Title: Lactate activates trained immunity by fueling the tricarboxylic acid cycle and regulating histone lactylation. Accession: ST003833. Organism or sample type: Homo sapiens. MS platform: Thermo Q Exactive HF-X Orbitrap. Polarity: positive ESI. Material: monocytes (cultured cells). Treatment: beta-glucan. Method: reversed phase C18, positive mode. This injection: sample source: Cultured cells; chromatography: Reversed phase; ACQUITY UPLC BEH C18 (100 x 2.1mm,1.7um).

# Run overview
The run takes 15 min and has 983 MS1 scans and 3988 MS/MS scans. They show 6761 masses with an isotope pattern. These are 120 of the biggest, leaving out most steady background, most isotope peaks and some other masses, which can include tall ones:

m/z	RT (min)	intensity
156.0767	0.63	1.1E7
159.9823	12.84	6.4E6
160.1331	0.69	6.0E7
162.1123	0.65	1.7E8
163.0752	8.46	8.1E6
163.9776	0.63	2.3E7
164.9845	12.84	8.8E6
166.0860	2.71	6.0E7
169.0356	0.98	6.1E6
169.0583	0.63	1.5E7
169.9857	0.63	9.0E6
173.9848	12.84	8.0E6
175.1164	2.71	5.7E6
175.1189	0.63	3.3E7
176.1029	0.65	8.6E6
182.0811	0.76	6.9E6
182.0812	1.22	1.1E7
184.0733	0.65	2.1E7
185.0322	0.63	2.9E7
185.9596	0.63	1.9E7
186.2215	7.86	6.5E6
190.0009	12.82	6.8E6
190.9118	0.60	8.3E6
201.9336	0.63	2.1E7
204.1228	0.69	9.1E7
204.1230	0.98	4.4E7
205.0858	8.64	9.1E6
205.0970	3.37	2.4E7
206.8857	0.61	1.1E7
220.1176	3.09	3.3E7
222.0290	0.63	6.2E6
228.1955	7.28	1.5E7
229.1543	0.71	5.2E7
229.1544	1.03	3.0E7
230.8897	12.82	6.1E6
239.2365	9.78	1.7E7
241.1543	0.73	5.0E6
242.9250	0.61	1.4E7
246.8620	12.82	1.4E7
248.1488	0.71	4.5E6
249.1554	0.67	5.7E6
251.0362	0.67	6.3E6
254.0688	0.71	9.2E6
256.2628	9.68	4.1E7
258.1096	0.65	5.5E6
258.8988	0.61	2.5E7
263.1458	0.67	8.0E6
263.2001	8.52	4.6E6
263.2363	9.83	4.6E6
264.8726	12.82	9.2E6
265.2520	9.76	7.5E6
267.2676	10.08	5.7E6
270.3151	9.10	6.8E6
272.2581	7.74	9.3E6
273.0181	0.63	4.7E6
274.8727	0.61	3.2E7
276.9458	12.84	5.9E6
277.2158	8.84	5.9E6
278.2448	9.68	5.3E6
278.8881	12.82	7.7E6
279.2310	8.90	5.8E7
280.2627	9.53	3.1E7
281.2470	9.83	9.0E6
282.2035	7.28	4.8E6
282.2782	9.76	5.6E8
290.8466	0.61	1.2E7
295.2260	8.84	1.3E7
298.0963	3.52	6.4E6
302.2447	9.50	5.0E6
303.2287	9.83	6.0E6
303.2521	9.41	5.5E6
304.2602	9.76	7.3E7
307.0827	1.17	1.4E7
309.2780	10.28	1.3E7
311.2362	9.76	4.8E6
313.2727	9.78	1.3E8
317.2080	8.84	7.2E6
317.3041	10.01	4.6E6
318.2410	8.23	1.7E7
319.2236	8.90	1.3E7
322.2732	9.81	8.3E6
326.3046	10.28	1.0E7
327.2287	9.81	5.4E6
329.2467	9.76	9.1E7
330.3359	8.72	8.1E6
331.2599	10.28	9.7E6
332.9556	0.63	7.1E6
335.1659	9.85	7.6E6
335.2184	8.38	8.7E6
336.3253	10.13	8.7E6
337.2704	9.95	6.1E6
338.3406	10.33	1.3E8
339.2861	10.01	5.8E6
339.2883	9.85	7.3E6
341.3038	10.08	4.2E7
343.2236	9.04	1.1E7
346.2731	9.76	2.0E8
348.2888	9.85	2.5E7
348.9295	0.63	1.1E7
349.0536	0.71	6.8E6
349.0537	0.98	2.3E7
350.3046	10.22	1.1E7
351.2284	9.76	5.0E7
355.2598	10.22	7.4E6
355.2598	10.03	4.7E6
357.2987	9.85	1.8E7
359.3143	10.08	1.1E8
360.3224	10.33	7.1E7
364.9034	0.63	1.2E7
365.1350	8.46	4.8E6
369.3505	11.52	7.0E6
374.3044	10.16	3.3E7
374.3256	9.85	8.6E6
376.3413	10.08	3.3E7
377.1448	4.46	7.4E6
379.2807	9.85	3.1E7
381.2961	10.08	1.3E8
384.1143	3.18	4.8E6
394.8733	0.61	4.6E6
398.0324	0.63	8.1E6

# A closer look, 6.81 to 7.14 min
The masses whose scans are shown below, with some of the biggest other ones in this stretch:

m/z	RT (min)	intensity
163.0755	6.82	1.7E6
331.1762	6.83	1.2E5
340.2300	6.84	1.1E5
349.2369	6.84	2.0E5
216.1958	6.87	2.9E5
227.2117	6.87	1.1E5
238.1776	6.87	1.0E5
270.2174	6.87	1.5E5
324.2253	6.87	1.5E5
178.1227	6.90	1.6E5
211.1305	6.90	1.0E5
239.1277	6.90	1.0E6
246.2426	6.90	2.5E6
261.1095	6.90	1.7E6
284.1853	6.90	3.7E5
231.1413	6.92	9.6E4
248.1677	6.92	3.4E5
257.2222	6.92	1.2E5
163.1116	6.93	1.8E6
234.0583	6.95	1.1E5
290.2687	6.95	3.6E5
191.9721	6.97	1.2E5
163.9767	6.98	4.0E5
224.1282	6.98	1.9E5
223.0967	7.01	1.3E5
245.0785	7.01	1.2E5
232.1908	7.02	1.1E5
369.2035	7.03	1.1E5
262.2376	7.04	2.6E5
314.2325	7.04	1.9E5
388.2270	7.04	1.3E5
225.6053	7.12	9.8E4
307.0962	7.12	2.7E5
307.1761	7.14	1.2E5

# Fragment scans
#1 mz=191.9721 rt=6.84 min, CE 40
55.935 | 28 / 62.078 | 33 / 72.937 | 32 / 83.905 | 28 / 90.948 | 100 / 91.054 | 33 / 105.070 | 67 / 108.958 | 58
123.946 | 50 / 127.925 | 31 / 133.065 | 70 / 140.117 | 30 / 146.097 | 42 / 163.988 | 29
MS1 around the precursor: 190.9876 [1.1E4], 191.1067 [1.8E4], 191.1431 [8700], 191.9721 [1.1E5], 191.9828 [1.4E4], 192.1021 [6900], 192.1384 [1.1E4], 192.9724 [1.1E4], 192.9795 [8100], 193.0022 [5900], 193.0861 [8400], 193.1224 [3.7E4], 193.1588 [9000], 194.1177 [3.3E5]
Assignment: Likely inorganic or metal-containing ion. A better scan would help confirm this. (p = 0.78)

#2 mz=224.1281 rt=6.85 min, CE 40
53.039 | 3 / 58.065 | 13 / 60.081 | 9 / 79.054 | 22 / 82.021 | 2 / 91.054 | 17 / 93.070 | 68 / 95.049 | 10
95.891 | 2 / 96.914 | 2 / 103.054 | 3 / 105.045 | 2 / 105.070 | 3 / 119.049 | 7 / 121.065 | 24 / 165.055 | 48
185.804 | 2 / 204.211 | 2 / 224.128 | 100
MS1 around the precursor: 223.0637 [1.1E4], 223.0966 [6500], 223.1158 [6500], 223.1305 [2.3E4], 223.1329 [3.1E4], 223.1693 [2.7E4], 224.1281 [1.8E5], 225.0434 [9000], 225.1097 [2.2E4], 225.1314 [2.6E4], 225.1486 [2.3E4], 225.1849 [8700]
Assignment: The ion is C12H18NO3+. (p = 1.00).
Peak formulas, by exact mass: 58.065 = C3H8N+; 60.081 = C3H10N+; 79.054 = C6H7+; 91.054 = C7H7+; 93.070 = C7H9+; 95.049 = C6H7O+; 103.054 = C8H7+; 119.049 = C8H7O+; 121.065 = C8H9O+; 165.055 = C9H9O3+ loss of C3H9N; 224.128 = C12H18NO3+ precursor
Possible structures for C12H18NO3 [M]+ (probability): tyrosine betaine, C[N+](C)(C)C(Cc1ccc(O)cc1)C(=O)O: 0.10; C[N+](C)(C)CC(OC(=O)O)c1ccccc1 (in silico): 0.05; something else: 0.85

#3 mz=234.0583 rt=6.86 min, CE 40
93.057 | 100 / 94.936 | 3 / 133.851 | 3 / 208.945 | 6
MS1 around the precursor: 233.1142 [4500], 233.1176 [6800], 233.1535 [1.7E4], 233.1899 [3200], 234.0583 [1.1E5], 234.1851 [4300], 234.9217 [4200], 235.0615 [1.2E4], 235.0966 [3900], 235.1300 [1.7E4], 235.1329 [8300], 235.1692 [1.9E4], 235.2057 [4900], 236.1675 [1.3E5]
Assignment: Ion C12H12NO2S+, likely [M+H]+ of C12H11NO2S; structure open. (p = 0.73).
Peak formulas, by exact mass: 93.057 = C6H7N+•

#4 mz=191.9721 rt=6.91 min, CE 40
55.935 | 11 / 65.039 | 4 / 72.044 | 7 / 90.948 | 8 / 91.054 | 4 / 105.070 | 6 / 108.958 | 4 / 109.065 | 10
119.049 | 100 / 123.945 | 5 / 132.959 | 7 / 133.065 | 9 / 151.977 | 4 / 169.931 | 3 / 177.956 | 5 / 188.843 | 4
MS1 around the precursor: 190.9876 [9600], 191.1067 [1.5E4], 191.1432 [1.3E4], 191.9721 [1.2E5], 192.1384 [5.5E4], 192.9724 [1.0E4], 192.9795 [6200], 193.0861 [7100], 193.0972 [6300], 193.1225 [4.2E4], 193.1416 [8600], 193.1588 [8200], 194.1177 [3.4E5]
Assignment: Likely inorganic or metal-containing ion. A better scan would help confirm this. (p = 0.78)

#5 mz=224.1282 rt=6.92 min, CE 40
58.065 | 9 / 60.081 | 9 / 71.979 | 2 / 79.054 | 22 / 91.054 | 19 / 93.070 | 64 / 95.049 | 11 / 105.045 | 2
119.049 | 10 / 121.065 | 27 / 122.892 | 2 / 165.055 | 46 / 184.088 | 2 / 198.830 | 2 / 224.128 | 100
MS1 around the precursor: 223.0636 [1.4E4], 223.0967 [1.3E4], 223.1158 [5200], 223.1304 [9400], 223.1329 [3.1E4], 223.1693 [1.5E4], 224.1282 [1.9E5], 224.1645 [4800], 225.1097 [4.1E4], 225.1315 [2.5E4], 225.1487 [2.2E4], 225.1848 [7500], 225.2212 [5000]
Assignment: The ion is C12H18NO3+. (p = 1.00).
Peak formulas, by exact mass: 58.065 = C3H8N+; 60.081 = C3H10N+; 79.054 = C6H7+; 91.054 = C7H7+; 93.070 = C7H9+; 95.049 = C6H7O+; 119.049 = C8H7O+; 121.065 = C8H9O+; 165.055 = C9H9O3+ loss of C3H9N; 224.128 = C12H18NO3+ precursor
Possible structures for C12H18NO3 [M]+ (probability): tyrosine betaine, C[N+](C)(C)C(Cc1ccc(O)cc1)C(=O)O: 0.10; C[N+](C)(C)CC(OC(=O)O)c1ccccc1 (in silico): 0.05; something else: 0.85

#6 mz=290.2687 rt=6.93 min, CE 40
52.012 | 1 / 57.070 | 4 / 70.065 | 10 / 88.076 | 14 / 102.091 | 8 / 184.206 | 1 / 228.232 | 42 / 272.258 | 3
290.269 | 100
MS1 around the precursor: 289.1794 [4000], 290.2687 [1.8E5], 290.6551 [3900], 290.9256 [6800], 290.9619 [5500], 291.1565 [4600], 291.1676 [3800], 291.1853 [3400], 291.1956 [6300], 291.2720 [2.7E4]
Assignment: [M+H]+ of C16H35NO3; a weak lead is 2-[decyl-[2-(2-hydroxyethoxy)ethyl]amino]ethanol, CCCCCCCCCCN(CCO)CCOCCO or something close to it. (p = 0.69). Class: Organonitrogen compounds.
Peak formulas, by exact mass: 57.070 = C4H9+; 70.065 = C4H8N+; 88.076 = C4H10NO+; 102.091 = C5H12NO+; 228.232 = C14H30NO+ loss of C2H6O2; 272.258 = C16H34NO2+ loss of H2O; 290.269 = C16H36NO3+ precursor

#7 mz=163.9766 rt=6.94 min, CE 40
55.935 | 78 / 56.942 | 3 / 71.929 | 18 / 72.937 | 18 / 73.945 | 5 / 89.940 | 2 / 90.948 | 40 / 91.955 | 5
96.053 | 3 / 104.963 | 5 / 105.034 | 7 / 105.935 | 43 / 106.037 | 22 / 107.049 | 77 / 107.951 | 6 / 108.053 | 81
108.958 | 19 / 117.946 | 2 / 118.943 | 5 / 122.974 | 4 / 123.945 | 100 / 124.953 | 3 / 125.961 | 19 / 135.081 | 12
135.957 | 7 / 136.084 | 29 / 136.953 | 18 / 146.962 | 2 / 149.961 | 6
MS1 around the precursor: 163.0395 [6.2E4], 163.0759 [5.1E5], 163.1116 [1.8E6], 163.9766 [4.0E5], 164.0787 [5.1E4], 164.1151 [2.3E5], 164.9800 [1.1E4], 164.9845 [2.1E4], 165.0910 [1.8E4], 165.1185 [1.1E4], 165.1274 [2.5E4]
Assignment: Likely inorganic or metal-containing ion. (p = 0.80)

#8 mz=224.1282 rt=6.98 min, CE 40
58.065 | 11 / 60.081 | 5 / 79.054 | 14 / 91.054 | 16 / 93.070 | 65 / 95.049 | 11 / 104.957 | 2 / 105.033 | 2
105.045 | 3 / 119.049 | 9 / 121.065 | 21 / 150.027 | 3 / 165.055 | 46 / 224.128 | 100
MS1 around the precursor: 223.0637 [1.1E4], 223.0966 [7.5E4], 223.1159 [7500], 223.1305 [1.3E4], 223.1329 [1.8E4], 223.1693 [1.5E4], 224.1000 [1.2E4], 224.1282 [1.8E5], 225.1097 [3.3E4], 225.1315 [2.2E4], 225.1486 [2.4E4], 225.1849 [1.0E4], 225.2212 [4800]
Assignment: The ion is C12H18NO3+. (p = 1.00).
Peak formulas, by exact mass: 58.065 = C3H8N+; 60.081 = C3H10N+; 79.054 = C6H7+; 91.054 = C7H7+; 93.070 = C7H9+; 95.049 = C6H7O+; 119.049 = C8H7O+; 121.065 = C8H9O+; 165.055 = C9H9O3+ loss of C3H9N; 224.128 = C12H18NO3+ precursor
Possible structures for C12H18NO3 [M]+ (probability): tyrosine betaine, C[N+](C)(C)C(Cc1ccc(O)cc1)C(=O)O: 0.10; C[N+](C)(C)CC(OC(=O)O)c1ccccc1 (in silico): 0.05; something else: 0.85

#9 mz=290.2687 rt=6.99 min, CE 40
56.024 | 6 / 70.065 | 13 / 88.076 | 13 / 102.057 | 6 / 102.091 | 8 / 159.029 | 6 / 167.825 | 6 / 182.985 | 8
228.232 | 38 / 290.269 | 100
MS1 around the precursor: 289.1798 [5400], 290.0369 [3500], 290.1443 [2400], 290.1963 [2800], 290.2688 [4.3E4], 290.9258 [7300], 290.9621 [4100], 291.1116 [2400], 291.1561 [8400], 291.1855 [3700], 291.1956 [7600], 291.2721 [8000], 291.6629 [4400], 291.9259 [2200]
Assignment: [M+H]+ of C16H35NO3; a weak lead is 2-[decyl-[2-(2-hydroxyethoxy)ethyl]amino]ethanol, CCCCCCCCCCN(CCO)CCOCCO or something close to it. (p = 0.65).
Peak formulas, by exact mass: 70.065 = C4H8N+; 88.076 = C4H10NO+; 102.091 = C5H12NO+; 228.232 = C14H30NO+ loss of C2H6O2; 290.269 = C16H36NO3+ precursor

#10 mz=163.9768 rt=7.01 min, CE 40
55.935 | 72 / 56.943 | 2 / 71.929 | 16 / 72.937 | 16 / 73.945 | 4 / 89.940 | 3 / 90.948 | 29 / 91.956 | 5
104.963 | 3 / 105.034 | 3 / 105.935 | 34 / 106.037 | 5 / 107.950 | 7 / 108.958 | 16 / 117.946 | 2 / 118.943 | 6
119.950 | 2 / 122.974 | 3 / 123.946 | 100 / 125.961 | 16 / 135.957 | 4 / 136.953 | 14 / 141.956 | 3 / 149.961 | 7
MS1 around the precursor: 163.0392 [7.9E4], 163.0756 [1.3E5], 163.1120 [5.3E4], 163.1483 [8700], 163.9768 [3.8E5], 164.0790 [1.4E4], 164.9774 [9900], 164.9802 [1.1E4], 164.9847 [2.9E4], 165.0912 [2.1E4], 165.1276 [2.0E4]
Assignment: Likely inorganic or metal-containing ion. (p = 0.80)

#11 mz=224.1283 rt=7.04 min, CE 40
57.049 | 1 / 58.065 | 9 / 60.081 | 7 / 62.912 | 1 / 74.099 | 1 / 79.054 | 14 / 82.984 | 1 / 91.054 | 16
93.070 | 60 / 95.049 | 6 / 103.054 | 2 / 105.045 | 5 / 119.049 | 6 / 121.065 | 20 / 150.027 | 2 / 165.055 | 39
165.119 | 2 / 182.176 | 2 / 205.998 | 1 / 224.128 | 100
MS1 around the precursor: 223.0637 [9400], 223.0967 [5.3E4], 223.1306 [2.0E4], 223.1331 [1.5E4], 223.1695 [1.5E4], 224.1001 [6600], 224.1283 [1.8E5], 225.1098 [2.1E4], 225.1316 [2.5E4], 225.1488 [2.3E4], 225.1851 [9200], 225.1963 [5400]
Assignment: The ion is C12H18NO3+. (p = 1.00).
Peak formulas, by exact mass: 58.065 = C3H8N+; 60.081 = C3H10N+; 79.054 = C6H7+; 91.054 = C7H7+; 93.070 = C7H9+; 95.049 = C6H7O+; 103.054 = C8H7+; 119.049 = C8H7O+; 121.065 = C8H9O+; 165.055 = C9H9O3+ loss of C3H9N; 224.128 = C12H18NO3+ precursor
Possible structures for C12H18NO3 [M]+ (probability): tyrosine betaine, C[N+](C)(C)C(Cc1ccc(O)cc1)C(=O)O: 0.10; C[N+](C)(C)CC(OC(=O)O)c1ccccc1 (in silico): 0.05; something else: 0.85

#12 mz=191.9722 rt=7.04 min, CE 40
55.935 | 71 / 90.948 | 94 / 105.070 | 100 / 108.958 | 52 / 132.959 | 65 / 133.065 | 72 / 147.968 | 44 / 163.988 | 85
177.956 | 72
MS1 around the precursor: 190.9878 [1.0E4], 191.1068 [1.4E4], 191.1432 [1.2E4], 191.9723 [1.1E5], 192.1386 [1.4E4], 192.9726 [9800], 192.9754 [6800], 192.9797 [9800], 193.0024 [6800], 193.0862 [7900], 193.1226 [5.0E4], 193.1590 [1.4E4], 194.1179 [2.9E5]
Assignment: Likely inorganic or metal-containing ion. (p = 0.80)

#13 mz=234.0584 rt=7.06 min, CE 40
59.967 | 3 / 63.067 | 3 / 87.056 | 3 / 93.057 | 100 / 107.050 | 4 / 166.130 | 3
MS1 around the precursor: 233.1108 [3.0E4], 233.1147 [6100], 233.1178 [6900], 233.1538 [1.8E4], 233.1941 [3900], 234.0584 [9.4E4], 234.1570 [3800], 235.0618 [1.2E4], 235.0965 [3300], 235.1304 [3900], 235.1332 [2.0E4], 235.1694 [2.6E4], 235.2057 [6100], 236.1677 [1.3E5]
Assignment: Tentative composition C12H12NO2S+. (p = 0.50).
Peak formulas, by exact mass: 93.057 = C6H7N+•

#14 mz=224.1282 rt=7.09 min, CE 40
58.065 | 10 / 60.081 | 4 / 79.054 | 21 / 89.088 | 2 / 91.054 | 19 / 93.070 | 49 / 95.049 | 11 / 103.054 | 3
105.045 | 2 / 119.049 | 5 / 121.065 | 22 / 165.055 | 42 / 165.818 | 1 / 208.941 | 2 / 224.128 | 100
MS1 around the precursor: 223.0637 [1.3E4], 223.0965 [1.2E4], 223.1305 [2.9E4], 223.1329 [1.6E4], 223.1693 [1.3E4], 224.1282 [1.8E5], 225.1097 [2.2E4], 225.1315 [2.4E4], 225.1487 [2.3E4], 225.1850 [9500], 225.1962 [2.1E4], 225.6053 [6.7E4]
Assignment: The ion is C12H18NO3+. (p = 1.00).
Peak formulas, by exact mass: 58.065 = C3H8N+; 60.081 = C3H10N+; 79.054 = C6H7+; 91.054 = C7H7+; 93.070 = C7H9+; 95.049 = C6H7O+; 103.054 = C8H7+; 119.049 = C8H7O+; 121.065 = C8H9O+; 165.055 = C9H9O3+ loss of C3H9N; 224.128 = C12H18NO3+ precursor
Possible structures for C12H18NO3 [M]+ (probability): tyrosine betaine, C[N+](C)(C)C(Cc1ccc(O)cc1)C(=O)O: 0.10; C[N+](C)(C)CC(OC(=O)O)c1ccccc1 (in silico): 0.05; something else: 0.85

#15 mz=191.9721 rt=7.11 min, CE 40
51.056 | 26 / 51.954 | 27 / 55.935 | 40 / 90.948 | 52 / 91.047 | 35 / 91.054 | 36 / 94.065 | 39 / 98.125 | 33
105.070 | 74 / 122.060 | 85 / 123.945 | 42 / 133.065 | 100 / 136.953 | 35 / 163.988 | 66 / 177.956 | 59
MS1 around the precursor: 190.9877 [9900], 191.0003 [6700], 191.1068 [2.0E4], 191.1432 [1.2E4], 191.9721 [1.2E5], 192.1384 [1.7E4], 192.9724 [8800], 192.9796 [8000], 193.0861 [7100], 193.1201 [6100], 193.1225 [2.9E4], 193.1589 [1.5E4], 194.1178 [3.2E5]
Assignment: Likely inorganic or metal-containing ion. A better scan would help confirm this. (p = 0.78)

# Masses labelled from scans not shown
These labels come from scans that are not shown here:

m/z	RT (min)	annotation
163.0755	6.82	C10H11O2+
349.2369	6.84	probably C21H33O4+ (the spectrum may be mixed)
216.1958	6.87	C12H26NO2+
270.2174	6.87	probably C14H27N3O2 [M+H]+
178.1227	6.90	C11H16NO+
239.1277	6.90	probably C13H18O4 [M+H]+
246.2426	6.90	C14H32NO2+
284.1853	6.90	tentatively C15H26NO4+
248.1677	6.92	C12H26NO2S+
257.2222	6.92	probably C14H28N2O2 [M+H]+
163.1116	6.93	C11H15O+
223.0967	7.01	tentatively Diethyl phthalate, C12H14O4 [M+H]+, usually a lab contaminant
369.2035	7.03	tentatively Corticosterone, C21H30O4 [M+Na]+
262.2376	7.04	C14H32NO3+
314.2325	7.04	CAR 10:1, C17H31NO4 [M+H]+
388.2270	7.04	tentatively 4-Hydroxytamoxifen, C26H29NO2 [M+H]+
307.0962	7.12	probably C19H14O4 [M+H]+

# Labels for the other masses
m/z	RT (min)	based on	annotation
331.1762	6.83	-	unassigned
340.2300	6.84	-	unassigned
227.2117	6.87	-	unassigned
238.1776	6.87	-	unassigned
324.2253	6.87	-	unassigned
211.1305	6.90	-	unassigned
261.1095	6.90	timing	probably [M+Na]+ of the molecule that gives 239.1277 (C13H18O4)
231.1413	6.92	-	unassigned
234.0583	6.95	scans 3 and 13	probably C12H11NO2S [M+H]+
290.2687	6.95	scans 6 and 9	tentatively 2-[decyl-[2-(2-hydroxyethoxy)ethyl]amino]ethanol or an isomer, C16H35NO3 [M+H]+, usually a lab contaminant
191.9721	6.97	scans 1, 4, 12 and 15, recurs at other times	probably an inorganic or metal-containing ion (perhaps background, or a peak's tail)
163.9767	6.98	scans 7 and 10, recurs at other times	probably an inorganic or metal-containing ion (perhaps background, or a peak's tail)
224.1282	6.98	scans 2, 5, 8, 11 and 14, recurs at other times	C12H18NO3+ (perhaps background, or a peak's tail)
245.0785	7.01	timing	probably [M+Na]+ of the molecule that gives 223.0967 (tentatively Diethyl phthalate), usually a lab contaminant
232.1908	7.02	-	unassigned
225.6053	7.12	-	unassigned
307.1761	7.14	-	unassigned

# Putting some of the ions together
- At 6.90 min, 2 masses probably come from one molecule, C13H18O4: 239.1277 [M+H]+ and 261.1095 [M+Na]+.
- At 7.01 min, 2 masses probably come from one molecule, tentatively Diethyl phthalate (C12H14O4), usually a lab contaminant: 223.0967 [M+H]+ and 245.0785 [M+Na]+.